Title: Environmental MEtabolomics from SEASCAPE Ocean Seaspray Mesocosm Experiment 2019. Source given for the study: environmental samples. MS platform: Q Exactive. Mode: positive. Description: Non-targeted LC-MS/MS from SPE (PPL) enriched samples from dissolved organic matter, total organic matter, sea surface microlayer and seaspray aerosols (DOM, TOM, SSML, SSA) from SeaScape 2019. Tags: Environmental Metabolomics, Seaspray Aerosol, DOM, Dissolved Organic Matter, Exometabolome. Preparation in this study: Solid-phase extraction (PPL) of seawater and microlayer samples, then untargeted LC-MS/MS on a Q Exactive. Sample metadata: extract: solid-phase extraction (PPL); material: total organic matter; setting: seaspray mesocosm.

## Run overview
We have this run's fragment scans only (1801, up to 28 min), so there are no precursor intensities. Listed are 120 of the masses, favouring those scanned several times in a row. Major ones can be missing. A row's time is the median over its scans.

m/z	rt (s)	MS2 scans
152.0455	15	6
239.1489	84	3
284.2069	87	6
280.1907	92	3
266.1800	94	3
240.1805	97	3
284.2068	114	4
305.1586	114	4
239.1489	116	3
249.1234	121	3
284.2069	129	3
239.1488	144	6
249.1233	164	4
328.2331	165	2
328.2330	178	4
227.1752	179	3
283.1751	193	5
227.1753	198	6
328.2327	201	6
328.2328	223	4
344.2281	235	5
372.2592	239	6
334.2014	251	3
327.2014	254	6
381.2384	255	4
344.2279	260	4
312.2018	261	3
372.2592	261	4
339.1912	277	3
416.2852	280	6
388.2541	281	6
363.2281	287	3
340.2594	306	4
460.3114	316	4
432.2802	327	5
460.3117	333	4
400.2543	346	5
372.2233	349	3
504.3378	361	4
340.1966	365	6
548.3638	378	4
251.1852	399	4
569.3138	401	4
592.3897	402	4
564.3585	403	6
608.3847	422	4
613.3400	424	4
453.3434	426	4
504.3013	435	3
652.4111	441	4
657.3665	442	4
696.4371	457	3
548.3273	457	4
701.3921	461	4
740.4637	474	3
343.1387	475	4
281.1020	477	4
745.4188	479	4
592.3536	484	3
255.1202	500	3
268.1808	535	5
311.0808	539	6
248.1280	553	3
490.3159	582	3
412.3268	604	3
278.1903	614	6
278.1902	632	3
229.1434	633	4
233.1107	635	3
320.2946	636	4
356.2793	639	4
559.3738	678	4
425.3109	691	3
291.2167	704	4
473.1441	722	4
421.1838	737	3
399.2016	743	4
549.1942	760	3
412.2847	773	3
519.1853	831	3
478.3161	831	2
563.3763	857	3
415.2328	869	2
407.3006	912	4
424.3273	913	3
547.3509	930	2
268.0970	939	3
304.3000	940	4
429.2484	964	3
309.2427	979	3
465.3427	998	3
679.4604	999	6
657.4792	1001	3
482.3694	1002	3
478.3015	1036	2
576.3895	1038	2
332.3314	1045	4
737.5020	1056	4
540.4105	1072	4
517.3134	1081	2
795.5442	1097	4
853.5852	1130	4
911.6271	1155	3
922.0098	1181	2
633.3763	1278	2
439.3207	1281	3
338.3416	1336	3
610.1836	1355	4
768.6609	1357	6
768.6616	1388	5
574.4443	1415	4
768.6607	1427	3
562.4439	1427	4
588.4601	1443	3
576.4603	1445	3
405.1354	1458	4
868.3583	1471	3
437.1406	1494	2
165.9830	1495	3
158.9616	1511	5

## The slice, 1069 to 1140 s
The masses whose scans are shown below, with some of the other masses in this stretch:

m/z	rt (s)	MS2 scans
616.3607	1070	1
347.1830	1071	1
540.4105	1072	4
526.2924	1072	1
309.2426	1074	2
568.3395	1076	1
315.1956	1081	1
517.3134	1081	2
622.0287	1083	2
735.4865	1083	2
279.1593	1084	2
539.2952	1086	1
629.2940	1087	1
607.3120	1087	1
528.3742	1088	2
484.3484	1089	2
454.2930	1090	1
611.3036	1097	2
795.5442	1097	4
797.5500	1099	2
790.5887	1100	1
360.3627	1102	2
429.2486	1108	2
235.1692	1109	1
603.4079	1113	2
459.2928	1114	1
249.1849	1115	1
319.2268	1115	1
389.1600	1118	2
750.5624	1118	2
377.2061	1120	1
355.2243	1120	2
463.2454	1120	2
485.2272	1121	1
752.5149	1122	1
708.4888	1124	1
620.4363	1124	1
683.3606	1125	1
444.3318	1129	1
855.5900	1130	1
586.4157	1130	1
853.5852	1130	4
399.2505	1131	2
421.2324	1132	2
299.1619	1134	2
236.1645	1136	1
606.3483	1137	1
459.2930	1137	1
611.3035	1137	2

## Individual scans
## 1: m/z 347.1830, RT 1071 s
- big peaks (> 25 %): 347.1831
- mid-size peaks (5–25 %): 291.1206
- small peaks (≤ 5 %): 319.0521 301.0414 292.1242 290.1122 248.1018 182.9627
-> Ion formula probably C18H28NaO5+.
Peak assignments:
- 347.1831 = C18H28NaO5+ precursor
- 291.1206 = C14H20NaO5+ (C4H8 lost)

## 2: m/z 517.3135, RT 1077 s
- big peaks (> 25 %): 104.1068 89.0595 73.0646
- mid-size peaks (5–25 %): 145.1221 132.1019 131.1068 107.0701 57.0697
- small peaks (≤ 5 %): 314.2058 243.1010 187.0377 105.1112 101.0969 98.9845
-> Low-mass fragments fit 145.1221 C8H17O2+, 132.1019 C6H14NO2+, 131.1068 C7H15O2+, 107.0701 C4H11O3+, 104.1068 C5H14NO+, 89.0595 C4H9O2+, 73.0646 C4H9O+, 57.0697 C4H9+. Often a marker: 104.1068 (choline), 89.0595 (polyethylene glycol unit); isomers are possible.

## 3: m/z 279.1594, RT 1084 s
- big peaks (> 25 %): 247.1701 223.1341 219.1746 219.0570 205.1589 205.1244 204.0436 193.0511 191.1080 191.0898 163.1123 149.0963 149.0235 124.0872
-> Composition C16H23O4+; not identified further.

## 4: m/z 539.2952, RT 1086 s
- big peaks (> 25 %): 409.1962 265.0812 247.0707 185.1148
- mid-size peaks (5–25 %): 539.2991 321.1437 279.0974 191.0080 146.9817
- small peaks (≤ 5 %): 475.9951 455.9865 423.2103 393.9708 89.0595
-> Ion formula probably C23H49NaO10P+.
Peak assignments:
- 539.2991 = C23H49NaO10P+ precursor
- 409.1962 = C16H35NaO8P+
- 321.1437 = C12H27NaO6P+
- 279.0974 = C9H21NaO6P+
- 265.0812 = C8H19NaO6P+
- 247.0707 = C8H17NaO5P+
- 191.0080 = C4H9NaO5P+
- 185.1148 = C8H18NaO3+
- 146.9817 = C2H5NaO4P+
- 89.0595 = C4H9O2+

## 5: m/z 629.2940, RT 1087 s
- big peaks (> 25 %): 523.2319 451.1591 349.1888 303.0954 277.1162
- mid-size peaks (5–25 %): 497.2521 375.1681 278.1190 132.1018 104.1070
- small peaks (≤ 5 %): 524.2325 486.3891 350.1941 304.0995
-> Precursor loses C5H8O4 to 497.2521. Low-mass fragments fit 132.1018 C6H14NO2+, 104.1070 C5H14NO+. Often a marker: 104.1070 (choline); isomers are possible.

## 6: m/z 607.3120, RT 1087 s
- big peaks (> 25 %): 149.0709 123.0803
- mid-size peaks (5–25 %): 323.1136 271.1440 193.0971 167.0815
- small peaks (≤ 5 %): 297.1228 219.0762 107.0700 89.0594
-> Ion formula probably C33H43N4O7+.
Peak assignments:
- 271.1440 = C16H19N2O2+
- 193.0971 = C10H13N2O2+
- 167.0815 = C8H11N2O2+
- 149.0709 = C8H9N2O+
- 123.0803 = C8H11O+
- 107.0700 = C4H11O3+

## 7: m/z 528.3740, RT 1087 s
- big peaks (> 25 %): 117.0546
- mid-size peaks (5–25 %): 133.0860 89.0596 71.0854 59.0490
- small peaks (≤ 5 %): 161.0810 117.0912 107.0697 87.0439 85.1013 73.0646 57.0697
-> Tentatively CCCCCCCCOCCOCCOCCOCCOCCOCCOCCOCC(=O)OC (C25H50O10, [M+NH4]+).
Peak assignments:
- 161.0810 = C7H13O4+
- 133.0860 = C6H13O3+
- 117.0546 = C5H9O3+
- 89.0596 = C4H9O2+
- 71.0854 = C5H11+
- 59.0490 = C3H7O+
- 57.0697 = C4H9+
Candidates for C25H50O10 [M+NH4]+, with the chance of each:
- CCCCCCCCOCCOCCOCCOCCOCCOCCOCCOCC(=O)OC: 60%
- none of these: 40%

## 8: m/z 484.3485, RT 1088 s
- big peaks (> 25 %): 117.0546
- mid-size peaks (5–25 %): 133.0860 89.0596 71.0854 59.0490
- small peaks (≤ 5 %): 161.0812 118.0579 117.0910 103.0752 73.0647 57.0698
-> Likely CCCCCCCCOCCOCCOCCOCCOCCOCCOCC(=O)OC (C23H46O9, [M+NH4]+).
Peak assignments:
- 161.0812 = C7H13O4+ (piece *CCOCCOCC(=O)OC)
- 133.0860 = C6H13O3+
- 117.0546 = C5H9O3+ (piece *CCOCC(=O)OC)
- 89.0596 = C4H9O2+
- 71.0854 = C5H11+ (piece *CCCCC)
- 59.0490 = C3H7O+
- 57.0698 = C4H9+ (piece *CCCC)
Candidates for C23H46O9 [M+NH4]+, with the chance of each:
- CCCCCCCCOCCOCCOCCOCCOCCOCCOCC(=O)OC: 74%
- none of these: 26%

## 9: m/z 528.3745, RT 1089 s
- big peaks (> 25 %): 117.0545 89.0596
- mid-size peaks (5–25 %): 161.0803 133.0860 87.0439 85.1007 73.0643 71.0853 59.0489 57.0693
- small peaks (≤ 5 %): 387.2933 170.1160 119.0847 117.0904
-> Tentatively CCCCCCCCOCCOCCOCCOCCOCCOCCOCCOCC(=O)OC (C25H50O10, [M+NH4]+).
Peak assignments:
- 161.0803 = C7H13O4+
- 133.0860 = C6H13O3+
- 119.0847 = C9H11+
- 117.0904 = C6H13O2+
- 117.0545 = C5H9O3+
- 89.0596 = C4H9O2+
- 87.0439 = C4H7O2+
- 85.1007 = C6H13+
- 73.0643 = C4H9O+
- 71.0853 = C5H11+
- 59.0489 = C3H7O+
- 57.0693 = C4H9+
Candidates for C25H50O10 [M+NH4]+, with the chance of each:
- CCCCCCCCOCCOCCOCCOCCOCCOCCOCCOCC(=O)OC: 60%
- none of these: 40%

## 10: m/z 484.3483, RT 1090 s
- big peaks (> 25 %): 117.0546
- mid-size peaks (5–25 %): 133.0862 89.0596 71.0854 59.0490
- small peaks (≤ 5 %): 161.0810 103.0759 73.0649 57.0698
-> Likely CCCCCCCCOCCOCCOCCOCCOCCOCCOCC(=O)OC (C23H46O9, [M+NH4]+).
Peak assignments:
- 161.0810 = C7H13O4+ (piece *CCOCCOCC(=O)OC)
- 133.0862 = C6H13O3+
- 117.0546 = C5H9O3+ (piece *CCOCC(=O)OC)
- 89.0596 = C4H9O2+
- 71.0854 = C5H11+ (piece *CCCCC)
- 59.0490 = C3H7O+
Candidates for C23H46O9 [M+NH4]+, with the chance of each:
- CCCCCCCCOCCOCCOCCOCCOCCOCCOCC(=O)OC: 74%
- none of these: 26%

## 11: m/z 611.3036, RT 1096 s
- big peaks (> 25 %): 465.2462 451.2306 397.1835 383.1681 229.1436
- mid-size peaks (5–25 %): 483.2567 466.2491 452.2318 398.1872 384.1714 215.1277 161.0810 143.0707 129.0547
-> C29H48NaO12+; most likely C29H48O12 as [M+Na]+. No structure assigned.
Peak assignments:
- 483.2567 = C23H40NaO9+
- 465.2462 = C23H38NaO8+
- 451.2306 = C22H36NaO8+
- 397.1835 = C18H30NaO8+
- 383.1681 = C17H28NaO8+
- 229.1436 = C12H21O4+
- 215.1277 = C11H19O4+
- 161.0810 = C7H13O4+
- 143.0707 = C7H11O3+
- 129.0547 = C6H9O3+

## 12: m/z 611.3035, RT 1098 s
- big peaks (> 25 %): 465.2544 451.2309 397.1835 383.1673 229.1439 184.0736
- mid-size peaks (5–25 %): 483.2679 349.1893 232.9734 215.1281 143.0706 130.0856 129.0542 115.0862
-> Low-mass fragments fit 143.0706 C7H11O3+, 129.0542 C6H9O3+, 115.0862 C5H11N2O+.

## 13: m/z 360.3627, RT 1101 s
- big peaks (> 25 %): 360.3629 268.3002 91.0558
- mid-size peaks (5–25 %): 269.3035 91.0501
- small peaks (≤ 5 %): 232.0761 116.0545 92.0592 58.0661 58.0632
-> Composition C25H46N+; not identified further. This scan alone may not settle the call.
Peak assignments:
- 360.3629 = C25H46N+ precursor
- 268.3002 = C18H38N+ (C7H8 lost)
- 58.0661 = C3H8N+

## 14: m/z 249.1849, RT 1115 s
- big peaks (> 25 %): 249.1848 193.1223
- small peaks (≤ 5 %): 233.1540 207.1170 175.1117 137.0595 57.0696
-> Composition C16H25O2+; not identified further.
Peak assignments:
- 249.1848 = C16H25O2+ precursor
- 193.1223 = C12H17O2+ (C4H8 lost)
- 137.0595 = C8H9O2+

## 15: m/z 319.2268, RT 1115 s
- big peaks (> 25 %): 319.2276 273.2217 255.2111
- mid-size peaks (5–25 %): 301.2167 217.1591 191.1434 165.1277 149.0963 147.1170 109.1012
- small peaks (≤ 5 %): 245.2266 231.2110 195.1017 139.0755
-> C20H31O3+; most likely C20H30O3 as [M+H]+. No structure assigned. Likely class: Prenol lipids.
Peak assignments:
- 319.2276 = C20H31O3+ precursor
- 301.2167 = C20H29O2+ (H2O lost)
- 273.2217 = C19H29O+ (CH2O2 lost)
- 255.2111 = C19H27+ (CH2O2 + H2O lost)
- 245.2266 = C18H29+ (C2H2O3 lost)
- 231.2110 = C17H27+ (C3H4O3 lost)
- 217.1591 = C15H21O+
- 195.1017 = C11H15O3+
- 191.1434 = C13H19O+
- 165.1277 = C11H17O+
- 149.0963 = C10H13O+
- 147.1170 = C11H15+
- 139.0755 = C8H11O2+
- 109.1012 = C8H13+

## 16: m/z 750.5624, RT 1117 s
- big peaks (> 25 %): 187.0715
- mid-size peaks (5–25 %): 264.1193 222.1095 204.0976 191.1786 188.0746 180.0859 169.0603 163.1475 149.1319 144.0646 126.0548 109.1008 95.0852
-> C42H76N3O8+; most likely C42H75N3O8 as [M+H]+. No structure assigned. Likely class: Prenol lipids.
Peak assignments:
- 264.1193 = C9H18N3O6+
- 204.0976 = C7H14N3O4+
- 191.1786 = C14H23+
- 187.0715 = C7H11N2O4+
- 180.0859 = C6H14NO5+
- 169.0603 = C7H9N2O3+
- 163.1475 = C12H19+
- 149.1319 = C11H17+
- 144.0646 = C6H10NO3+
- 126.0548 = C6H8NO2+
- 109.1008 = C8H13+
- 95.0852 = C7H11+
Candidates for C42H75N3O8 [M+H]+, with the chance of each:
- bacteriohopane-,32,33,34-triol-35-cyclitolguanine, CC(CCC(O)C(O)C(O)COC1C(N=C(N)N)C(O)C(O)C1(O)CO)C1CCC2(C)C1CCC1(C)C2CCC2C3(C)CCCC(C)(C)C3CCC21C: 43%
- none of these: 57%

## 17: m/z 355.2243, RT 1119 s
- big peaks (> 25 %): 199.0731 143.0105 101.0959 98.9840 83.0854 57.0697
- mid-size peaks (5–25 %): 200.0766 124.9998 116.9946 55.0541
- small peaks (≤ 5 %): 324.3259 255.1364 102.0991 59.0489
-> C16H36O6P+; most likely C16H35O6P as [M+H]+. No structure assigned. Likely class: Organic phosphoric acids and derivatives.
Peak assignments:
- 255.1364 = C10H24O5P+
- 199.0731 = C6H16O5P+
- 143.0105 = C2H8O5P+
- 124.9998 = C2H6O4P+
- 101.0959 = C6H13O+
- 98.9840 = H4O4P+
- 83.0854 = C6H11+
- 59.0489 = C3H7O+
- 57.0697 = C4H9+
- 55.0541 = C4H7+
Candidates for C16H35O6P [M+H]+, with the chance of each:
- CCCCOCCOP(=O)(OCCCC)OCCOCCCC (in silico): 22%
- none of these: 78%

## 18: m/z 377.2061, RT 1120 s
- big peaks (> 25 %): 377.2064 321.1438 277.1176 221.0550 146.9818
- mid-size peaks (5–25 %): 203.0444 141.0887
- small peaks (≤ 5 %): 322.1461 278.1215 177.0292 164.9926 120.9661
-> Elutes with scan 17, and the two masses fit one molecule, C16H35O6P, as [M+H]+ there and [M+Na]+ here. The ion is then C16H35NaO6P+.
Peak assignments:
- 377.2064 = C16H35NaO6P+ precursor
- 321.1438 = C12H27NaO6P+ (C4H8 lost)
- 277.1176 = C10H23NaO5P+
- 221.0550 = C6H15NaO5P+
- 203.0444 = C6H13NaO4P+
- 177.0292 = C4H11NaO4P+
- 146.9818 = C2H5NaO4P+
- 141.0887 = C6H14NaO2+
Candidates for C16H35O6P [M+Na]+, with the chance of each:
- CCCCOCCOP(=O)(OCCCC)OCCOCCCC (in silico): 22%
- none of these: 78%

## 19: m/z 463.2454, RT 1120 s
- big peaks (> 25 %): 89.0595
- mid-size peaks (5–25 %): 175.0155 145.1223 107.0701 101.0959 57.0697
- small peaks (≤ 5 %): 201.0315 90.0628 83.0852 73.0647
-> Composition C22H40O8P+; not identified further.
Peak assignments:
- 175.0155 = C6H8O4P+
- 145.1223 = C8H17O2+
- 107.0701 = C4H11O3+
- 101.0959 = C6H13O+
- 89.0595 = C4H9O2+
- 57.0697 = C4H9+

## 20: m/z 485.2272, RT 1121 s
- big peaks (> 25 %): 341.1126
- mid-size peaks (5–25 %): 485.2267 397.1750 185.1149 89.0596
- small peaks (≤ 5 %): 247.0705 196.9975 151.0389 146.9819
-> C22H39NaO8P+; most likely C22H39O8P as [M+Na]+. No structure assigned.
Peak assignments:
- 485.2267 = C22H39NaO8P+ precursor
- 397.1750 = C18H31NaO6P+ (C4H8O2 lost)
- 341.1126 = C14H23NaO6P+
- 196.9975 = C6H7NaO4P+
- 185.1149 = C8H18NaO3+
- 89.0596 = C4H9O2+
Candidates for C22H39O8P [M+Na]+, with the chance of each:
- CCCCOCCOCCOP(=O)(OCCOCCOCCCC)Oc1ccccc1 (in silico): 21%
- none of these: 79%

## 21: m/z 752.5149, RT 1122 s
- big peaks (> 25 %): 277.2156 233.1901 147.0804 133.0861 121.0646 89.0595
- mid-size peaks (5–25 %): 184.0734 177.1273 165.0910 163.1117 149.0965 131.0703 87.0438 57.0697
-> Tentatively CC(C)(C)CC(C)(C)c1ccc(OCCOCCOCCOCCOCCOCCOCCOCCOCCOCCOCCOCCO)cc1 (C38H70O13, [M+NH4]+).
Peak assignments:
- 277.2156 = C18H29O2+
- 233.1901 = C16H25O+
- 177.1273 = C12H17O+
- 165.0910 = C10H13O2+
- 163.1117 = C11H15O+
- 149.0965 = C10H13O+
- 147.0804 = C10H11O+
- 133.0861 = C6H13O3+
- 131.0703 = C6H11O3+
- 121.0646 = C8H9O+
- 89.0595 = C4H9O2+
- 87.0438 = C4H7O2+
- 57.0697 = C4H9+
Candidates for C38H70O13 [M+NH4]+, with the chance of each:
- CC(C)(C)CC(C)(C)c1ccc(OCCOCCOCCOCCOCCOCCOCCOCCOCCOCCOCCOCCO)cc1: 56%
- CCCCCCCCc1ccc(OCCOCCOCCOCCOCCOCCOCCOCCOCCOCCOCCOCCO)cc1: 8%
- none of these: 36%

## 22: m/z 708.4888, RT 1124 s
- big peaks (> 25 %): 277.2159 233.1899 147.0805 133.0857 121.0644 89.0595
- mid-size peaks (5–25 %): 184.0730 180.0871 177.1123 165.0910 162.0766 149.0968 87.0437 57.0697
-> Tentatively Octoxynol-11, CC(C)(C)CC(C)(C)c1ccc(OCCOCCOCCOCCOCCOCCOCCOCCOCCOCCOCCO)cc1 (C36H66O12, [M+NH4]+).
Peak assignments:
- 277.2159 = C18H29O2+
- 233.1899 = C16H25O+
- 180.0871 = C6H14NO5+
- 177.1123 = C8H17O4+
- 165.0910 = C10H13O2+
- 162.0766 = C6H12NO4+
- 149.0968 = C10H13O+
- 147.0805 = C10H11O+
- 133.0857 = C6H13O3+
- 121.0644 = C8H9O+
- 89.0595 = C4H9O2+
- 87.0437 = C4H7O2+
- 57.0697 = C4H9+
Candidates for C36H66O12 [M+NH4]+, with the chance of each:
- Octoxynol-11, CC(C)(C)CC(C)(C)c1ccc(OCCOCCOCCOCCOCCOCCOCCOCCOCCOCCOCCO)cc1: 55%
- CCCCCCCCc1ccc(OCCOCCOCCOCCOCCOCCOCCOCCOCCOCCOCCO)cc1: 8%
- none of these: 37%

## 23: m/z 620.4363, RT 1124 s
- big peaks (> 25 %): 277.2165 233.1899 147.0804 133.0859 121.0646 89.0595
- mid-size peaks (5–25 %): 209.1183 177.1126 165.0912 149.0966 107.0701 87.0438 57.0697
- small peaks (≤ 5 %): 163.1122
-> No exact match. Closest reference: Nonoxynol-9, CCCCCCCCCc1ccc(OCCOCCOCCOCCOCCOCCOCCOCCOCCO)cc1 ([M+NH4]+ 634.4525), shifted by -14.0157 (-CH2). That gives C32H58O10 ([M+NH4]+). Most simply one CH2 fewer (demethylated form or lower homolog), position undetermined. The formula is firmer than the structure.
Peak assignments:
- 277.2165 = C18H29O2+
- 233.1899 = C16H25O+
- 177.1126 = C8H17O4+
- 165.0912 = C10H13O2+
- 163.1122 = C11H15O+
- 149.0966 = C10H13O+
- 147.0804 = C10H11O+
- 133.0859 = C6H13O3+
- 121.0646 = C8H9O+
- 107.0701 = C4H11O3+
- 89.0595 = C4H9O2+
- 87.0438 = C4H7O2+
- 57.0697 = C4H9+

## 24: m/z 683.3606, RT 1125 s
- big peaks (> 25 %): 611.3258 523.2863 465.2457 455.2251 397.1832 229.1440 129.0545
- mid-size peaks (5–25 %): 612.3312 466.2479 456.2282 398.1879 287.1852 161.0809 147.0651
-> Low-mass fragments fit 161.0809 C7H13O4+, 147.0651 C6H11O4+, 129.0545 C6H9O3+.

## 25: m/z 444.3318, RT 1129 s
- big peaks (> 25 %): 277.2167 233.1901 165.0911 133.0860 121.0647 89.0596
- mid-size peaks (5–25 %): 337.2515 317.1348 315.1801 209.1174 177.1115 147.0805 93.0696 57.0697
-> Likely CC(C)(C)CC(C)(C)c1ccc(OCCOCCOCCOCCOCCO)cc1 (C24H42O6, [M+NH4]+).
Peak assignments:
- 315.1801 = C16H27O6+ (piece *c1ccc(OCCOCCOCCOCCOCCO)cc1)
- 233.1901 = C16H25O+ (piece *CCOc1ccc(C(C)(C)CC(C)(C)C)cc1)
- 209.1174 = C12H17O3+
- 165.0911 = C10H13O2+
- 147.0805 = C10H11O+
- 121.0647 = C8H9O+
- 93.0696 = C7H9+
- 57.0697 = C4H9+ (piece *C(C)(C)C)
Candidates for C24H42O6 [M+NH4]+, with the chance of each:
- CC(C)(C)CC(C)(C)c1ccc(OCCOCCOCCOCCOCCO)cc1: 75%
- none of these: 25%

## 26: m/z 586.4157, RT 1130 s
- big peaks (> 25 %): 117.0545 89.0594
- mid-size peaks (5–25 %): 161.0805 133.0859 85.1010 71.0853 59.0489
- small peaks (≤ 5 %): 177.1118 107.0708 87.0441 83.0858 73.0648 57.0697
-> C28H60NO11+; most likely C28H56O11 as [M+NH4]+. No structure assigned.
Peak assignments:
- 161.0805 = C7H13O4+
- 133.0859 = C6H13O3+
- 117.0545 = C5H9O3+
- 89.0594 = C4H9O2+
- 85.1010 = C6H13+
- 71.0853 = C5H11+
- 59.0489 = C3H7O+
Candidates for C28H56O11 [M+NH4]+, with the chance of each:
- CCCCCCCCCOCCOCCOCCOCCOCCOCCOCCOCCOCC(=O)OC (in silico): 22%
- none of these: 78%

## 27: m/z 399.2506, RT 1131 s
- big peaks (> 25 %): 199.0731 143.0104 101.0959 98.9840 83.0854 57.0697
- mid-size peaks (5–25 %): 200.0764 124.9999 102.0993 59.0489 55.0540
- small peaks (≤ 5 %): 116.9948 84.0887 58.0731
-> Putatively Tri(butoxyethyl)phosphate (C18H39O7P, [M+H]+): CCCCOCCOP(=O)(OCCOCCCC)OCCOCCCC.
Peak assignments:
- 199.0731 = C6H16O5P+
- 143.0104 = C2H8O5P+
- 124.9999 = C2H6O4P+
- 101.0959 = C6H13O+
- 98.9840 = H4O4P+
- 83.0854 = C6H11+
- 59.0489 = C3H7O+
- 57.0697 = C4H9+
- 55.0540 = C4H7+

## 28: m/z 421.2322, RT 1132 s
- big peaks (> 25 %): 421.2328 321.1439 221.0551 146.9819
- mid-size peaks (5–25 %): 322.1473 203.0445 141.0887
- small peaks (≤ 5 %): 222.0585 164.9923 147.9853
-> Comes out with scan 27, and together they fit one molecule, C18H39O7P, as [M+H]+ there and [M+Na]+ here. That would make the ion C18H39NaO7P+.
Peak assignments:
- 421.2328 = C18H39NaO7P+ precursor
- 321.1439 = C12H27NaO6P+
- 221.0551 = C6H15NaO5P+
- 203.0445 = C6H13NaO4P+
- 146.9819 = C2H5NaO4P+
- 141.0887 = C6H14NaO2+
Candidates for C18H39O7P [M+Na]+, with the chance of each:
- Tri(butoxyethyl)phosphate, CCCCOCCOP(=O)(OCCOCCCC)OCCOCCCC: 17%
- none of these: 83%

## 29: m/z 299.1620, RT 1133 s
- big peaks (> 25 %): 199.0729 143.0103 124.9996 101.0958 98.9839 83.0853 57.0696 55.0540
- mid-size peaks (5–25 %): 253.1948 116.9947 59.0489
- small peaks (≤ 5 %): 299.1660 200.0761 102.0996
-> C12H27O6P, seen as [M+H]+. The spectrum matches Bis(2-butoxyethyl) hydrogen phosphate, OP(=O)(OCCOCCCC)OCCOCCCC (MSI level 2).
Peak assignments:
- 199.0729 = C6H16O5P+ (piece *OP(=O)(O)OCCOCCCC)
- 143.0103 = C2H8O5P+
- 101.0958 = C6H13O+ (piece *CCOCCCC)
- 98.9839 = H4O4P+
- 83.0853 = C6H11+
- 59.0489 = C3H7O+
- 57.0696 = C4H9+ (piece *CCCC)
- 55.0540 = C4H7+

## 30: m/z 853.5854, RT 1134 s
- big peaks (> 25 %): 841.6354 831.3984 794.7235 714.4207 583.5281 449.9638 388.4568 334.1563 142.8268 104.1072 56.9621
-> Ion formula probably C42H86NaO15+. Another ion of the same compound would help confirm this.

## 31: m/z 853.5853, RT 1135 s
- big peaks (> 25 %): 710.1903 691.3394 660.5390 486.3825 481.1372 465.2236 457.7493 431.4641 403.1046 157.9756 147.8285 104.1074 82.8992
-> Ion formula probably C42H86NaO15+. Another ion of the same compound would help confirm this.

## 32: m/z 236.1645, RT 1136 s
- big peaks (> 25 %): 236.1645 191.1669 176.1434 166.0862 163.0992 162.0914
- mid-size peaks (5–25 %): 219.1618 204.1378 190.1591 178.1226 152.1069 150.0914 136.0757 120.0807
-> C14H22NO2+; most likely C14H21NO2 as [M+H]+. No structure assigned.
Peak assignments:
- 236.1645 = C14H22NO2+ precursor
- 219.1618 = C14H21NO+•
- 204.1378 = C13H18NO+ (CH4O lost)
- 191.1669 = C13H21N+•
- 190.1591 = C13H20N+ (CH2O2 lost)
- 178.1226 = C11H16NO+ (C3H6O lost)
- 176.1434 = C12H18N+ (C2H4O2 lost)
- 166.0862 = C9H12NO2+ (C5H10 lost)
- 163.0992 = C10H13NO+•
- 162.0914 = C10H12NO+ (C4H10O lost)
- 152.1069 = C9H14NO+ (C5H8O lost)
- 150.0914 = C9H12NO+ (C5H10O lost)
- 136.0757 = C8H10NO+
- 120.0807 = C8H10N+

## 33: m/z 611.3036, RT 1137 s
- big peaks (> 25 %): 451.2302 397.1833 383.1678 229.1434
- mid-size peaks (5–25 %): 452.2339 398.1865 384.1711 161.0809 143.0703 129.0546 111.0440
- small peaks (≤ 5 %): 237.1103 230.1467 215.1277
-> C29H48NaO12+; most likely C29H48O12 as [M+Na]+. No structure assigned.
Peak assignments:
- 451.2302 = C22H36NaO8+
- 397.1833 = C18H30NaO8+
- 383.1678 = C17H28NaO8+
- 237.1103 = C11H18NaO4+
- 229.1434 = C12H21O4+
- 215.1277 = C11H19O4+
- 161.0809 = C7H13O4+
- 143.0703 = C7H11O3+
- 129.0546 = C6H9O3+
- 111.0440 = C6H7O2+

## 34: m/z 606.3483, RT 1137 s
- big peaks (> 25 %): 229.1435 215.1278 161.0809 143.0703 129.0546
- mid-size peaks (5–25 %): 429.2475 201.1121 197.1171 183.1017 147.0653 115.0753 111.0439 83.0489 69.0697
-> Comes out with scan 33, and the two masses fit one molecule, C29H48O12, as [M+Na]+ there and [M+NH4]+ here. So this ion is probably C29H52NO12+.
Peak assignments:
- 429.2475 = C22H37O8+
- 229.1435 = C12H21O4+
- 215.1278 = C11H19O4+
- 201.1121 = C10H17O4+
- 197.1171 = C11H17O3+
- 183.1017 = C10H15O3+
- 161.0809 = C7H13O4+
- 147.0653 = C6H11O4+
- 143.0703 = C7H11O3+
- 129.0546 = C6H9O3+
- 115.0753 = C6H11O2+
- 111.0439 = C6H7O2+
- 83.0489 = C5H7O+
- 69.0697 = C5H9+

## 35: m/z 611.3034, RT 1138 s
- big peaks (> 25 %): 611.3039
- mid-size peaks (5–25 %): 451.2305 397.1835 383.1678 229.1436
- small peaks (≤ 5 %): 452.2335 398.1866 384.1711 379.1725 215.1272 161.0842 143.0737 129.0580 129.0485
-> C29H48NaO12+; most likely C29H48O12 as [M+Na]+. No structure assigned.
Peak assignments:
- 611.3039 = C29H48NaO12+ precursor
- 451.2305 = C22H36NaO8+
- 397.1835 = C18H30NaO8+
- 383.1678 = C17H28NaO8+
- 379.1725 = C18H28NaO7+
- 229.1436 = C12H21O4+
- 215.1272 = C11H19O4+

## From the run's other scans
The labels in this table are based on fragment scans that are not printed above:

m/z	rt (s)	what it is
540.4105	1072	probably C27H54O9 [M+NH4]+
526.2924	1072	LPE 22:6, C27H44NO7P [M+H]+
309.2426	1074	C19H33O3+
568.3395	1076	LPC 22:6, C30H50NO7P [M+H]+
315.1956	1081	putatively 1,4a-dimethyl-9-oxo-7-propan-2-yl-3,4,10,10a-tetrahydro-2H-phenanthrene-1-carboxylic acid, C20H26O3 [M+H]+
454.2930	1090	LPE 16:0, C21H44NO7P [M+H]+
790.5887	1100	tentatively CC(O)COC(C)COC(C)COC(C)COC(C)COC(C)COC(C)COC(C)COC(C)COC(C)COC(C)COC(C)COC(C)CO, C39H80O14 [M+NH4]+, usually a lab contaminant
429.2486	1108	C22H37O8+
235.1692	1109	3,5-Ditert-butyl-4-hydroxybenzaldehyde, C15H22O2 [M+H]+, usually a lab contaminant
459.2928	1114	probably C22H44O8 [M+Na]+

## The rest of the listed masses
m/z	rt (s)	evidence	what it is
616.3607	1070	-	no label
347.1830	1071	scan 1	tentatively C18H28NaO5+
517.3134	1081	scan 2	no label
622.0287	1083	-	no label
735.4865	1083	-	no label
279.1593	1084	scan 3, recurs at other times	probably C16H23O4+ (perhaps background, or a peak's tail)
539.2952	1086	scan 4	tentatively C23H49NaO10P+
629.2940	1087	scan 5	no label
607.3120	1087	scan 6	tentatively C33H43N4O7+
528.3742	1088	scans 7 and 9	tentatively CCCCCCCCOCCOCCOCCOCCOCCOCCOCCOCC(=O)OC, C25H50O10 [M+NH4]+, usually a lab contaminant
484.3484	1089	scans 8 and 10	likely CCCCCCCCOCCOCCOCCOCCOCCOCCOCC(=O)OC, C23H46O9 [M+NH4]+, usually a lab contaminant
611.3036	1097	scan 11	probably C29H48O12 [M+Na]+
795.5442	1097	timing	probably [M+Na]+ of the molecule that gives 790.5887 (C39H80O14), usually a lab contaminant
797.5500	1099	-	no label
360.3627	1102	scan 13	probably C25H46N+
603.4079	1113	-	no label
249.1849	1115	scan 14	C16H25O2+
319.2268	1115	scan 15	probably C20H30O3 [M+H]+
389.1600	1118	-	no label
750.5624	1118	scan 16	probably C42H75N3O8 [M+H]+
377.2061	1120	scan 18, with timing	probably [M+Na]+ of the molecule that gives 355.2243 (C16H35O6P)
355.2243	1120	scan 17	probably C16H35O6P [M+H]+
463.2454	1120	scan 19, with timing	probably [M+H]+ of the molecule that gives 485.2272 (C22H39O8P)
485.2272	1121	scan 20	probably C22H39O8P [M+Na]+
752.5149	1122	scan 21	tentatively CC(C)(C)CC(C)(C)c1ccc(OCCOCCOCCOCCOCCOCCOCCOCCOCCOCCOCCOCCO)cc1, C38H70O13 [M+NH4]+, usually a lab contaminant
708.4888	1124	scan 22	tentatively Octoxynol-11, C36H66O12 [M+NH4]+, usually a lab contaminant
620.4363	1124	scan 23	probably C32H58O10 [M+NH4]+
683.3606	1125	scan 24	no label
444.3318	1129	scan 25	likely CC(C)(C)CC(C)(C)c1ccc(OCCOCCOCCOCCOCCO)cc1, C24H42O6 [M+NH4]+, usually a lab contaminant
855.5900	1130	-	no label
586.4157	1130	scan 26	probably C28H56O11 [M+NH4]+
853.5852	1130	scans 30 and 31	tentatively C42H86NaO15+
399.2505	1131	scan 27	putatively Tri(butoxyethyl)phosphate, C18H39O7P [M+H]+, usually a lab contaminant
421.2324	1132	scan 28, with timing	probably [M+Na]+ of the molecule that gives 399.2505 (putatively Tri(butoxyethyl)phosphate), usually a lab contaminant
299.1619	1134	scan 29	putatively Bis(2-butoxyethyl) hydrogen phosphate, C12H27O6P [M+H]+, usually a lab contaminant
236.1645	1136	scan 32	probably C14H21NO2 [M+H]+
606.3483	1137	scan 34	probably C29H48O12 [M+NH4]+
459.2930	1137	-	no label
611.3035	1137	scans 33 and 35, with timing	probably [M+Na]+ of the molecule that gives 606.3483 (C29H48O12)

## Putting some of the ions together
- At 1100 s, 2 masses probably come from one molecule, tentatively CC(O)COC(C)COC(C)COC(C)COC(C)COC(C)COC(C)COC(C)COC(C)COC(C)COC(C)COC(C)COC(C)CO (C39H80O14), usually a lab contaminant: 790.5887 [M+NH4]+ and 795.5442 [M+Na]+.
- At 1120 s, 2 masses probably come from one molecule, C16H35O6P: 355.2243 [M+H]+ and 377.2061 [M+Na]+.
- At 1121 s, 2 masses probably come from one molecule, C22H39O8P: 485.2272 [M+Na]+ and 463.2454 [M+H]+.
- At 1131 s, 2 masses probably come from one molecule, putatively Tri(butoxyethyl)phosphate (C18H39O7P), usually a lab contaminant: 399.2505 [M+H]+ and 421.2324 [M+Na]+.
- At 1137 s, 2 masses probably come from one molecule, C29H48O12: 606.3483 [M+NH4]+ and 611.3035 [M+Na]+.